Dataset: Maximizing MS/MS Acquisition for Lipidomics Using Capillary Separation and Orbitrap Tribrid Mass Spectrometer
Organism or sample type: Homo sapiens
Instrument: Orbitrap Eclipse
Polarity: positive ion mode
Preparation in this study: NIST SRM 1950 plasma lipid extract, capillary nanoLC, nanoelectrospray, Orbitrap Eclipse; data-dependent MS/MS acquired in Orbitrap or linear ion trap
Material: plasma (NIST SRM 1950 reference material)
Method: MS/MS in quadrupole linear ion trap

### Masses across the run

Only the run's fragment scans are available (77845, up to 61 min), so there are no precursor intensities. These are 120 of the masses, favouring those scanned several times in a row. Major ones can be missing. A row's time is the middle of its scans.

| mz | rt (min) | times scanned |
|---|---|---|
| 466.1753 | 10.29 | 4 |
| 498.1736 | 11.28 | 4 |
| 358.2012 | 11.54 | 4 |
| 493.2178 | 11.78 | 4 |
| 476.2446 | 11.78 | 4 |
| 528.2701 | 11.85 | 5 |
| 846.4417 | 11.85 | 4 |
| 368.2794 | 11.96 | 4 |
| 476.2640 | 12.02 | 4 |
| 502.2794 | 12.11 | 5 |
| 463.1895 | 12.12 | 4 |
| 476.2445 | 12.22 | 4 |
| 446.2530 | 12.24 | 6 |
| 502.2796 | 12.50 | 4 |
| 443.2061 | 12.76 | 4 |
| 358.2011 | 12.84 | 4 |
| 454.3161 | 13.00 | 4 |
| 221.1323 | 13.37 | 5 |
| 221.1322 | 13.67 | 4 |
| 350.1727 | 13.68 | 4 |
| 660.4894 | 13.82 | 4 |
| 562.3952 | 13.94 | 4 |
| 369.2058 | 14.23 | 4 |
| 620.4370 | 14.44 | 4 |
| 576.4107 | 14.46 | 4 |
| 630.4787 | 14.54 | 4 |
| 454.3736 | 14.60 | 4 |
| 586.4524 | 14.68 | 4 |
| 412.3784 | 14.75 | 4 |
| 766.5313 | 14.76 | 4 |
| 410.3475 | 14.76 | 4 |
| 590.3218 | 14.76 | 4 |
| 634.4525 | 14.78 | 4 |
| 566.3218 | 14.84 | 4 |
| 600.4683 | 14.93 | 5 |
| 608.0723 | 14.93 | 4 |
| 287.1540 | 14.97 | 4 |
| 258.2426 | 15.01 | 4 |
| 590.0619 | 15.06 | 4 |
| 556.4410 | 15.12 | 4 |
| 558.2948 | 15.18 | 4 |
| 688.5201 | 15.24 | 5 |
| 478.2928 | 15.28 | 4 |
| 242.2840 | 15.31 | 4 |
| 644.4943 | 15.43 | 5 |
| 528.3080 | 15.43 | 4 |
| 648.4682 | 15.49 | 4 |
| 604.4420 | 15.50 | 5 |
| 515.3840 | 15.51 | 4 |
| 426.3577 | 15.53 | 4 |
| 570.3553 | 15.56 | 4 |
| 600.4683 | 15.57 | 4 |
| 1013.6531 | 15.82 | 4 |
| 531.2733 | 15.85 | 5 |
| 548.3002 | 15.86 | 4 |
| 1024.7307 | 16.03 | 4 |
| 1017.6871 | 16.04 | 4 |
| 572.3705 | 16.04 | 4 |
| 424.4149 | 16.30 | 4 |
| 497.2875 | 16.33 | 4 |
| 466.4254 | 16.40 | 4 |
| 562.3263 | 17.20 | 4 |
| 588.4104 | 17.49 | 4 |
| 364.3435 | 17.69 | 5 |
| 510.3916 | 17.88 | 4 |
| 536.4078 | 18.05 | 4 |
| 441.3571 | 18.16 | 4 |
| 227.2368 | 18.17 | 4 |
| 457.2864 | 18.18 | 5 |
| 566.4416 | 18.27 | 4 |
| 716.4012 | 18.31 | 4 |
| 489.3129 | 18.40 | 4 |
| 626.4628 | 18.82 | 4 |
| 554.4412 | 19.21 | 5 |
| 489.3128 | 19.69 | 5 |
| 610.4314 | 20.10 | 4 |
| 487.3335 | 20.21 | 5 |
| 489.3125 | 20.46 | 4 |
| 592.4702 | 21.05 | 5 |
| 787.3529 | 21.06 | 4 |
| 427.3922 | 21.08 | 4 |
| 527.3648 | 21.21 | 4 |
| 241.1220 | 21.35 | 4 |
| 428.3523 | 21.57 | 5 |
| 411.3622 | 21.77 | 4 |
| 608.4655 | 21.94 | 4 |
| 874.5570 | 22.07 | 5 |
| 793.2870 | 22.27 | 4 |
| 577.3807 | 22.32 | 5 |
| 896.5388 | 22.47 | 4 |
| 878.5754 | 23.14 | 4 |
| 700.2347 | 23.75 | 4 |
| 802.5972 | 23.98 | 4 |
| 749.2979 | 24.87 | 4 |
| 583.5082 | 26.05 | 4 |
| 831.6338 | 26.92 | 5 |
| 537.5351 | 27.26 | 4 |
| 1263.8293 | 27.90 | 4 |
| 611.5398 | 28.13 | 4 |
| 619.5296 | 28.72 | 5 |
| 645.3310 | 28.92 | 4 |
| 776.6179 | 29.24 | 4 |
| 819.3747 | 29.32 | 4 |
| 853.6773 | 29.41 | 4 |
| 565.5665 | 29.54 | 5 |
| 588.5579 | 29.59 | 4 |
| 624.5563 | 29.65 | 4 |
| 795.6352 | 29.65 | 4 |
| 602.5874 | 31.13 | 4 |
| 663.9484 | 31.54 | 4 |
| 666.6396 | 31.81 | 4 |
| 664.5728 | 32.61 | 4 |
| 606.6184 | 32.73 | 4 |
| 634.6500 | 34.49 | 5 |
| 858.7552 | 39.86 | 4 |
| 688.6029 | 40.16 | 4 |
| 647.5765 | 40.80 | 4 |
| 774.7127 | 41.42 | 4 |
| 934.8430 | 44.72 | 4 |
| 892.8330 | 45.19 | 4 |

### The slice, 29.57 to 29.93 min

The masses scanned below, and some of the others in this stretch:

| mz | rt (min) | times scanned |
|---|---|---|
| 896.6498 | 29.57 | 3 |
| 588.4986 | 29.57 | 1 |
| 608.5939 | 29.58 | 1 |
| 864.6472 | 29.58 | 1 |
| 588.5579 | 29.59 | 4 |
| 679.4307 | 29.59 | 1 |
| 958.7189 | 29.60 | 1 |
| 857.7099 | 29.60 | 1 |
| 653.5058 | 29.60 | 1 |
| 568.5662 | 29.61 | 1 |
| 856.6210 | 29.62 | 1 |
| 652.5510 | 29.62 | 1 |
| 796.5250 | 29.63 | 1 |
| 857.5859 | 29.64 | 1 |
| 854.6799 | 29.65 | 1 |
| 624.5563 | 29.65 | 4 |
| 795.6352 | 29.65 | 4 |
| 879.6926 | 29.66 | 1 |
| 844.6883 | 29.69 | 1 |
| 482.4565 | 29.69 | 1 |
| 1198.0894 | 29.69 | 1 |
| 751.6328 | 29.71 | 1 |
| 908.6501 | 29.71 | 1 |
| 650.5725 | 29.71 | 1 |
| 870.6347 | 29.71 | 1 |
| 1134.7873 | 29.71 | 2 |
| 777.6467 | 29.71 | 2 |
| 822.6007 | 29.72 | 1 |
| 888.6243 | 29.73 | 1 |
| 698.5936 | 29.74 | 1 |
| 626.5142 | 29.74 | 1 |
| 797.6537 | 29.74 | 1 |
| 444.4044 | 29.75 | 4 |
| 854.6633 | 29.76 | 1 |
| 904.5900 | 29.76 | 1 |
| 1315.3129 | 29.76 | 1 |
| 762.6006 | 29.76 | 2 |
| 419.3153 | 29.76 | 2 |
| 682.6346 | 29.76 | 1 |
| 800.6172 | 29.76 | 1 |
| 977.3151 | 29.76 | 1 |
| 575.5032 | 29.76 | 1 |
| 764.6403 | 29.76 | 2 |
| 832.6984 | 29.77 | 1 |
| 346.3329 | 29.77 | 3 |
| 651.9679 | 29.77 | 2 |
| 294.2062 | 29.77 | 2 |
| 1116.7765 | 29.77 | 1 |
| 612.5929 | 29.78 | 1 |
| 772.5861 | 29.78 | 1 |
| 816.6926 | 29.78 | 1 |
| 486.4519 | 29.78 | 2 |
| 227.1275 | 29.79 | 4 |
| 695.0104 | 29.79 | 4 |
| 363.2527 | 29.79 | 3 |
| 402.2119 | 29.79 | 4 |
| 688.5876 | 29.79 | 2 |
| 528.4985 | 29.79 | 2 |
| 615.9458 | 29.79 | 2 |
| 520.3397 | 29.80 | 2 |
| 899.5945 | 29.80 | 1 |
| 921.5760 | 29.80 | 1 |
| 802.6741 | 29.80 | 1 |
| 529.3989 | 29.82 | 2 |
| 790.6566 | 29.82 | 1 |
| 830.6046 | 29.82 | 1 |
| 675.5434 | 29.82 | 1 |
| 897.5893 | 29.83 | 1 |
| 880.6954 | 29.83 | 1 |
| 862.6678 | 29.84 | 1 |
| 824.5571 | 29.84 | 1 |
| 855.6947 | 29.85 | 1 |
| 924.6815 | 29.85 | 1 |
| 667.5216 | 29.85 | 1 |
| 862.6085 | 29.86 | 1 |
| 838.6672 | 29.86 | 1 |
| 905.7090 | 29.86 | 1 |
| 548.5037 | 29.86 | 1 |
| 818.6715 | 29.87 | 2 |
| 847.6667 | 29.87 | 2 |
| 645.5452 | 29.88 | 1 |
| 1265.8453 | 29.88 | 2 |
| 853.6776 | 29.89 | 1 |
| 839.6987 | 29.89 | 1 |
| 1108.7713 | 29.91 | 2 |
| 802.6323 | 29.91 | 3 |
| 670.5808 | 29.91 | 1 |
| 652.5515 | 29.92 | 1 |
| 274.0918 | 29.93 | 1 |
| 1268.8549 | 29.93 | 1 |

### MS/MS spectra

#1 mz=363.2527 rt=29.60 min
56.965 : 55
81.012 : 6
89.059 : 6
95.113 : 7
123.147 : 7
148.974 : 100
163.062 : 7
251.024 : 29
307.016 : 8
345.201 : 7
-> Best ion formula, uncertain: C22H35O4+. Much of the strong signal is not assigned to this ion.

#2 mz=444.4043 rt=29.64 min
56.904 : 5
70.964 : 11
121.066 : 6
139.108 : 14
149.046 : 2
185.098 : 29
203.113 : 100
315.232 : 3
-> The ion is C26H54NO4+. This scan alone may not settle the call. Much of the strong signal is not assigned to this ion.

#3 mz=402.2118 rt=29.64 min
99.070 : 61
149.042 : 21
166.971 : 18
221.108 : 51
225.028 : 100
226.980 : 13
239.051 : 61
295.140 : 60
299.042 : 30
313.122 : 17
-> Reads as siloxane background ion. This scan alone may not settle the call. Estimated probability 0.93.

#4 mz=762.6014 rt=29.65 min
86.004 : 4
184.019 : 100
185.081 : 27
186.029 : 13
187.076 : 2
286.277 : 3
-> Best ion formula, uncertain: C42H85NO8P+. Much of the strong signal is not assigned to this ion.

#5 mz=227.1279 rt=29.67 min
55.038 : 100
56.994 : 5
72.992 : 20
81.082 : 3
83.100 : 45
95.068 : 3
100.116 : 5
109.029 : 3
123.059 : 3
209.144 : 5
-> Best ion formula, uncertain: C12H19O4+.

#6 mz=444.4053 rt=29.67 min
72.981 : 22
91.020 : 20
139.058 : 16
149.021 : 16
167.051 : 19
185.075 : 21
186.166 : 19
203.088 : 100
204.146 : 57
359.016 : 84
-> Best ion formula, uncertain: C26H54NO4+. Much of the strong signal is not assigned to this ion.

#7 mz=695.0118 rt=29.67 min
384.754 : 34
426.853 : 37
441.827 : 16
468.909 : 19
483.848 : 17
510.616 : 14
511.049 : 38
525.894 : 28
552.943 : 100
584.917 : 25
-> Reads as inorganic or metal-containing ion. Estimated probability 0.65.

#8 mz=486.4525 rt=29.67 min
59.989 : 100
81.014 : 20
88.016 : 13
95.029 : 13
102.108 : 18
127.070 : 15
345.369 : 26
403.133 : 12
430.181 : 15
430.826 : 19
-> Best ion formula, uncertain: C29H60NO4+. This scan alone may not settle the call. Much of the strong signal is not assigned to this ion.

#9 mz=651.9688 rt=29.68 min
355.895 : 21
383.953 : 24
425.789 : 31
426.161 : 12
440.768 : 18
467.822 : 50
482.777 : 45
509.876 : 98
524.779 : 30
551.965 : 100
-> Reads as inorganic or metal-containing ion. Estimated probability 0.65.

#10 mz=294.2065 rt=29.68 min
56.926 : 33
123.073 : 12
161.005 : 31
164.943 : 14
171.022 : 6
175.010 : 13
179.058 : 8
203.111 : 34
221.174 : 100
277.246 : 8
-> Best ion formula, uncertain: C17H28NO3+. Much of the strong signal is not assigned to this ion.

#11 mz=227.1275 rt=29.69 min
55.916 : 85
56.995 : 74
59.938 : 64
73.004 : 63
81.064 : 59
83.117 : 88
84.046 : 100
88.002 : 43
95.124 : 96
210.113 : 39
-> The ion is C12H19O4+. This scan alone may not settle the call. Much of the strong signal is not assigned to this ion.

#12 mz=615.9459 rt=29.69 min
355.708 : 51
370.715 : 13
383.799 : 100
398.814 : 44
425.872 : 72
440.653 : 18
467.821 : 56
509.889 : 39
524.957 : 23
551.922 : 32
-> Reads as inorganic or metal-containing ion. Estimated probability 0.65.

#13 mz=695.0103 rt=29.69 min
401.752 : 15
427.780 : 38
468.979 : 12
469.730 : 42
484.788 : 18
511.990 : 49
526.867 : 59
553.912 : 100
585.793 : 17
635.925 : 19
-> Reads as inorganic or metal-containing ion. Estimated probability 0.65.

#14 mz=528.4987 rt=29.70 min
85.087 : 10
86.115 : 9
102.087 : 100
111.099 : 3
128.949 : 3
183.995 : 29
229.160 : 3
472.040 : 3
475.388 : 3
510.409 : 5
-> Best ion formula, uncertain: C32H66NO4+. Much of the strong signal is not assigned to this ion.

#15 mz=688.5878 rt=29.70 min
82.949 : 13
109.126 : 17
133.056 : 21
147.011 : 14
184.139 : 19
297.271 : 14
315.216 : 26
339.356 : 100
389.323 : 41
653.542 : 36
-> Best ion formula, uncertain: C43H78NO5+. Much of the strong signal is not assigned to this ion.

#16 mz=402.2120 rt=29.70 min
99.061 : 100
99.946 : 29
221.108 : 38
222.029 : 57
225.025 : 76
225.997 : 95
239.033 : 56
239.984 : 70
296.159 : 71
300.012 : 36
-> Reads as siloxane background ion. This scan alone may not settle the call. Estimated probability 0.93.

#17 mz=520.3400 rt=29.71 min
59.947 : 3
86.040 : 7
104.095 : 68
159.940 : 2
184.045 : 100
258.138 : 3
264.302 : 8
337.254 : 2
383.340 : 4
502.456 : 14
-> Best ion formula, uncertain: C26H51NO7P+.

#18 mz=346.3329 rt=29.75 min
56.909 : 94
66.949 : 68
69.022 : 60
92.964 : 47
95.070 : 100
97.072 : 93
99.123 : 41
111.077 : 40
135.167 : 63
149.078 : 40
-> No confident formula. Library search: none.

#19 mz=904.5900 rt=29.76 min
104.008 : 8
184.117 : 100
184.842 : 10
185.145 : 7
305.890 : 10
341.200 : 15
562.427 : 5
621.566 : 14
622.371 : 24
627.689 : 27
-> Best ion formula, uncertain: C47H87NO13P+. Much of the strong signal is not assigned to this ion.

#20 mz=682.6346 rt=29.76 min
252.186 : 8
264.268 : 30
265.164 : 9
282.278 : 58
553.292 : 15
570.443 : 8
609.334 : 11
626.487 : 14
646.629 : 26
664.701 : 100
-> Best ion formula, uncertain: C42H84NO5+. Much of the strong signal is not assigned to this ion.

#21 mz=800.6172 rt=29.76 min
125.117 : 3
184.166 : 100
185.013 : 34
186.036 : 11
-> Best ion formula, uncertain: C45H87NO8P+. Much of the strong signal is not assigned to this ion.

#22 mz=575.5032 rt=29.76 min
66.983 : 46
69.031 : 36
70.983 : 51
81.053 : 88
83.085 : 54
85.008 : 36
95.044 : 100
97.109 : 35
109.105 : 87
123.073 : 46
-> No confident formula. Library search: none.

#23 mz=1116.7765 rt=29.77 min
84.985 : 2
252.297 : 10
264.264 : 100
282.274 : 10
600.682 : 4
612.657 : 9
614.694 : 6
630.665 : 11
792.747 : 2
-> Best ion formula, uncertain: C60H110NO17+. Another ion of the same compound would help confirm this. Much of the strong signal is not assigned to this ion.

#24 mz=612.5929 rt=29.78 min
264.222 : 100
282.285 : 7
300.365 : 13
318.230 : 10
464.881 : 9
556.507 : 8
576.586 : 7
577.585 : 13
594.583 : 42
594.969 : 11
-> Best ion formula, uncertain: C38H78NO4+.

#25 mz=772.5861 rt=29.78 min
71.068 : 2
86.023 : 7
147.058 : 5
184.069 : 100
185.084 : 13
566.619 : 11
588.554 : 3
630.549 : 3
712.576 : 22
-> The ion is C43H83NO8P+.

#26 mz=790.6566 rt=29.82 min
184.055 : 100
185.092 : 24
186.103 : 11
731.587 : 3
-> Best ion formula, uncertain: C48H88NO7+. This scan alone may not settle the call. Much of the strong signal is not assigned to this ion.

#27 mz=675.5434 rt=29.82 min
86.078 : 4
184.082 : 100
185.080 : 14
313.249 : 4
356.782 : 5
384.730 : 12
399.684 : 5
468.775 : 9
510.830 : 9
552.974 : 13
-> Best ion formula, uncertain: C37H76N2O6P+.

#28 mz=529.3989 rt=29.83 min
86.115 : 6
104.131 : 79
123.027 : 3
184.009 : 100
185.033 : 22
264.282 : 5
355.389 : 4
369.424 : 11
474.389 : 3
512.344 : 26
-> Best ion formula, uncertain: C32H53N2O4+. This scan alone may not settle the call. Much of the strong signal is not assigned to this ion.

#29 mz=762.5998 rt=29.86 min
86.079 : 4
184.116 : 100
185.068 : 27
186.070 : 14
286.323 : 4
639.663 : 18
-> Best ion formula, uncertain: C42H85NO8P+. Much of the strong signal is not assigned to this ion.

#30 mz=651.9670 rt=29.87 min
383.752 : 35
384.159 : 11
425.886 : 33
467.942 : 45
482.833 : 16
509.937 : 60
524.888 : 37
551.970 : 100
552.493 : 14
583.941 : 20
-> Reads as inorganic or metal-containing ion. Estimated probability 0.65.

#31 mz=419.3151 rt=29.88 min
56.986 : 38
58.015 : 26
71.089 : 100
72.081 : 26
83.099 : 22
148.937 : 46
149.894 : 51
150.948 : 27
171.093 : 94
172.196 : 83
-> Best ion formula, uncertain: C26H43O4+. This scan alone may not settle the call. Much of the strong signal is not assigned to this ion.

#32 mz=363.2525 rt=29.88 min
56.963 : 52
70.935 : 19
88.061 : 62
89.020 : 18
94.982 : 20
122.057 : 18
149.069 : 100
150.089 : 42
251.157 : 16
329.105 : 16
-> Best ion formula, uncertain: C22H35O4+. This scan alone may not settle the call. Much of the strong signal is not assigned to this ion.

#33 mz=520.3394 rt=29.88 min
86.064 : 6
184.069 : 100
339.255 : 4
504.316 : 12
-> Best ion formula, uncertain: C26H51NO7P+.

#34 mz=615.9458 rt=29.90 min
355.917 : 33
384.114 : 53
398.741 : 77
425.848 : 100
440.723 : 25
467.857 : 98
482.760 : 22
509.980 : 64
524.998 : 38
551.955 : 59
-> Reads as inorganic or metal-containing ion. Estimated probability 0.65.

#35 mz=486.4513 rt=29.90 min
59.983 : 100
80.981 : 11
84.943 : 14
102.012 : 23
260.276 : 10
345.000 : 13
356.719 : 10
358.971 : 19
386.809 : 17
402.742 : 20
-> Best ion formula, uncertain: C29H60NO4+. This scan alone may not settle the call.

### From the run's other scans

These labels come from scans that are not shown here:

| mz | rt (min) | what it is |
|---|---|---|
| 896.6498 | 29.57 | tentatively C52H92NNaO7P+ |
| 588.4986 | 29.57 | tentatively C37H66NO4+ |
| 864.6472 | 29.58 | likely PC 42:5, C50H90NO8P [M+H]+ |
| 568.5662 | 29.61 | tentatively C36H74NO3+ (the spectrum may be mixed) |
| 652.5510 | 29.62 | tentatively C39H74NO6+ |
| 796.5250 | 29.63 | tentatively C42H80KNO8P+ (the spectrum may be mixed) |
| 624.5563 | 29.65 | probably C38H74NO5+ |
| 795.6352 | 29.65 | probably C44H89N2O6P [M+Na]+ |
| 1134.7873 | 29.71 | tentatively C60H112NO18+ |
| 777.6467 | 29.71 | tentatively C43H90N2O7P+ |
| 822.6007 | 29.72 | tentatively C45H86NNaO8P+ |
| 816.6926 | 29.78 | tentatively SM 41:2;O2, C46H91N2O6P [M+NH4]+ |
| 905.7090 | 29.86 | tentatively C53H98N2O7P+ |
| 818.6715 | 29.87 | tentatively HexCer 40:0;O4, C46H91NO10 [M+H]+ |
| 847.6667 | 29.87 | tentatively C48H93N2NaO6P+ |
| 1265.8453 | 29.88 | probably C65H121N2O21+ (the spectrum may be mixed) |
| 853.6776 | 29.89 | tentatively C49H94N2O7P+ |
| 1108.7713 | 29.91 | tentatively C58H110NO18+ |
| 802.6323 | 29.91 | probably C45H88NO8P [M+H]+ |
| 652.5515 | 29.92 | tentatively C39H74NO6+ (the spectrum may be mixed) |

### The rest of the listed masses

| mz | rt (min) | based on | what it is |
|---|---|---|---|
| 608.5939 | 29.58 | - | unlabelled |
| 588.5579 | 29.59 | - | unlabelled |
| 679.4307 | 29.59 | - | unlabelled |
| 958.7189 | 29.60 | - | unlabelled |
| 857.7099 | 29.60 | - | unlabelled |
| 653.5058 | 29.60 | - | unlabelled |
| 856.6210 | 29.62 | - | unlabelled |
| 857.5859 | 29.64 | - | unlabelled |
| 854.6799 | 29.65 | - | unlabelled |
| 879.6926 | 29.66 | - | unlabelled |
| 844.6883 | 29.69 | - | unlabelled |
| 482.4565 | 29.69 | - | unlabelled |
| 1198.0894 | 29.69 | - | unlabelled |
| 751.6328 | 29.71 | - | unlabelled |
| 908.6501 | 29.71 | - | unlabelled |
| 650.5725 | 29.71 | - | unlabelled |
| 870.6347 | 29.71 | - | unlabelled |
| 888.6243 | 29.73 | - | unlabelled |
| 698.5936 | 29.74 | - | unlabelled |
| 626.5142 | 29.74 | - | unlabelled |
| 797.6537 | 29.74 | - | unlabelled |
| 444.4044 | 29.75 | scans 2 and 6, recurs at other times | probably C26H54NO4+ (the spectrum may be mixed) (perhaps background, or a peak's tail) |
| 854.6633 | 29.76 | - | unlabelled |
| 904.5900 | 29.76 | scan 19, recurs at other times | tentatively C47H87NO13P+ (the spectrum may be mixed) (perhaps background, or a peak's tail) |
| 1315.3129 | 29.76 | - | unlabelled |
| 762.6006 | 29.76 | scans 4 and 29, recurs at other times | tentatively C42H85NO8P+ (the spectrum may be mixed) (perhaps background, or a peak's tail) |
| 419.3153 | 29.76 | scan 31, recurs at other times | tentatively C26H43O4+ (the spectrum may be mixed) (perhaps background, or a peak's tail) |
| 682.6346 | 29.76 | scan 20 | tentatively C42H84NO5+ (the spectrum may be mixed) |
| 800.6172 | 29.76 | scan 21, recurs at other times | tentatively C45H87NO8P+ (the spectrum may be mixed) (perhaps background, or a peak's tail) |
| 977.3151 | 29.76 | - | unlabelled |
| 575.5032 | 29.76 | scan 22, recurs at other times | unlabelled (perhaps background, or a peak's tail) |
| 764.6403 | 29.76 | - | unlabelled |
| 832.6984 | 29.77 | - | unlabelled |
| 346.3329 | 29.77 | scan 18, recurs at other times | unlabelled (perhaps background, or a peak's tail) |
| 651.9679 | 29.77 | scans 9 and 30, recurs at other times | probably an inorganic or metal-containing ion (perhaps background, or a peak's tail) |
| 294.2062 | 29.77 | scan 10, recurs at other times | tentatively C17H28NO3+ (the spectrum may be mixed) (perhaps background, or a peak's tail) |
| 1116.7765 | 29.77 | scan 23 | tentatively C60H110NO17+ (the spectrum may be mixed) |
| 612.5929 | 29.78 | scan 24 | tentatively C38H78NO4+ |
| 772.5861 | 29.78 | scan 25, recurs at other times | probably C43H83NO8P+ (perhaps background, or a peak's tail) |
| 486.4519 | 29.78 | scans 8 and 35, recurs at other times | tentatively C29H60NO4+ (the spectrum may be mixed) (perhaps background, or a peak's tail) |
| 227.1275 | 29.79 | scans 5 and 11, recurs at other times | tentatively C12H19O4+ (perhaps background, or a peak's tail) |
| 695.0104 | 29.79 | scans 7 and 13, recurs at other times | probably an inorganic or metal-containing ion (perhaps background, or a peak's tail) |
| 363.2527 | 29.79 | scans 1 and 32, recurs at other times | tentatively C22H35O4+ (the spectrum may be mixed) (perhaps background, or a peak's tail) |
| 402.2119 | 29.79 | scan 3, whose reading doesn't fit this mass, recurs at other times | unlabelled (perhaps background, or a peak's tail) |
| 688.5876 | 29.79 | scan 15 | tentatively C43H78NO5+ (the spectrum may be mixed) |
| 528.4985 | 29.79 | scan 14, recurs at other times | tentatively C32H66NO4+ (the spectrum may be mixed) (perhaps background, or a peak's tail) |
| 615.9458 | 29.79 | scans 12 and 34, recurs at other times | probably an inorganic or metal-containing ion (perhaps background, or a peak's tail) |
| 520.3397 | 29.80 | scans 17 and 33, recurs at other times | tentatively C26H51NO7P+ (perhaps background, or a peak's tail) |
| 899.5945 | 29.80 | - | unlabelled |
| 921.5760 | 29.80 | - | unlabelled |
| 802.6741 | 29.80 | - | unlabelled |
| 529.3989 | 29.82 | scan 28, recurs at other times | tentatively C32H53N2O4+ (the spectrum may be mixed) (perhaps background, or a peak's tail) |
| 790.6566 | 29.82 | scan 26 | tentatively C48H88NO7+ (the spectrum may be mixed) |
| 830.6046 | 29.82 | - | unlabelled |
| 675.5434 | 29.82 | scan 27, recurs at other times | tentatively C37H76N2O6P+ (perhaps background, or a peak's tail) |
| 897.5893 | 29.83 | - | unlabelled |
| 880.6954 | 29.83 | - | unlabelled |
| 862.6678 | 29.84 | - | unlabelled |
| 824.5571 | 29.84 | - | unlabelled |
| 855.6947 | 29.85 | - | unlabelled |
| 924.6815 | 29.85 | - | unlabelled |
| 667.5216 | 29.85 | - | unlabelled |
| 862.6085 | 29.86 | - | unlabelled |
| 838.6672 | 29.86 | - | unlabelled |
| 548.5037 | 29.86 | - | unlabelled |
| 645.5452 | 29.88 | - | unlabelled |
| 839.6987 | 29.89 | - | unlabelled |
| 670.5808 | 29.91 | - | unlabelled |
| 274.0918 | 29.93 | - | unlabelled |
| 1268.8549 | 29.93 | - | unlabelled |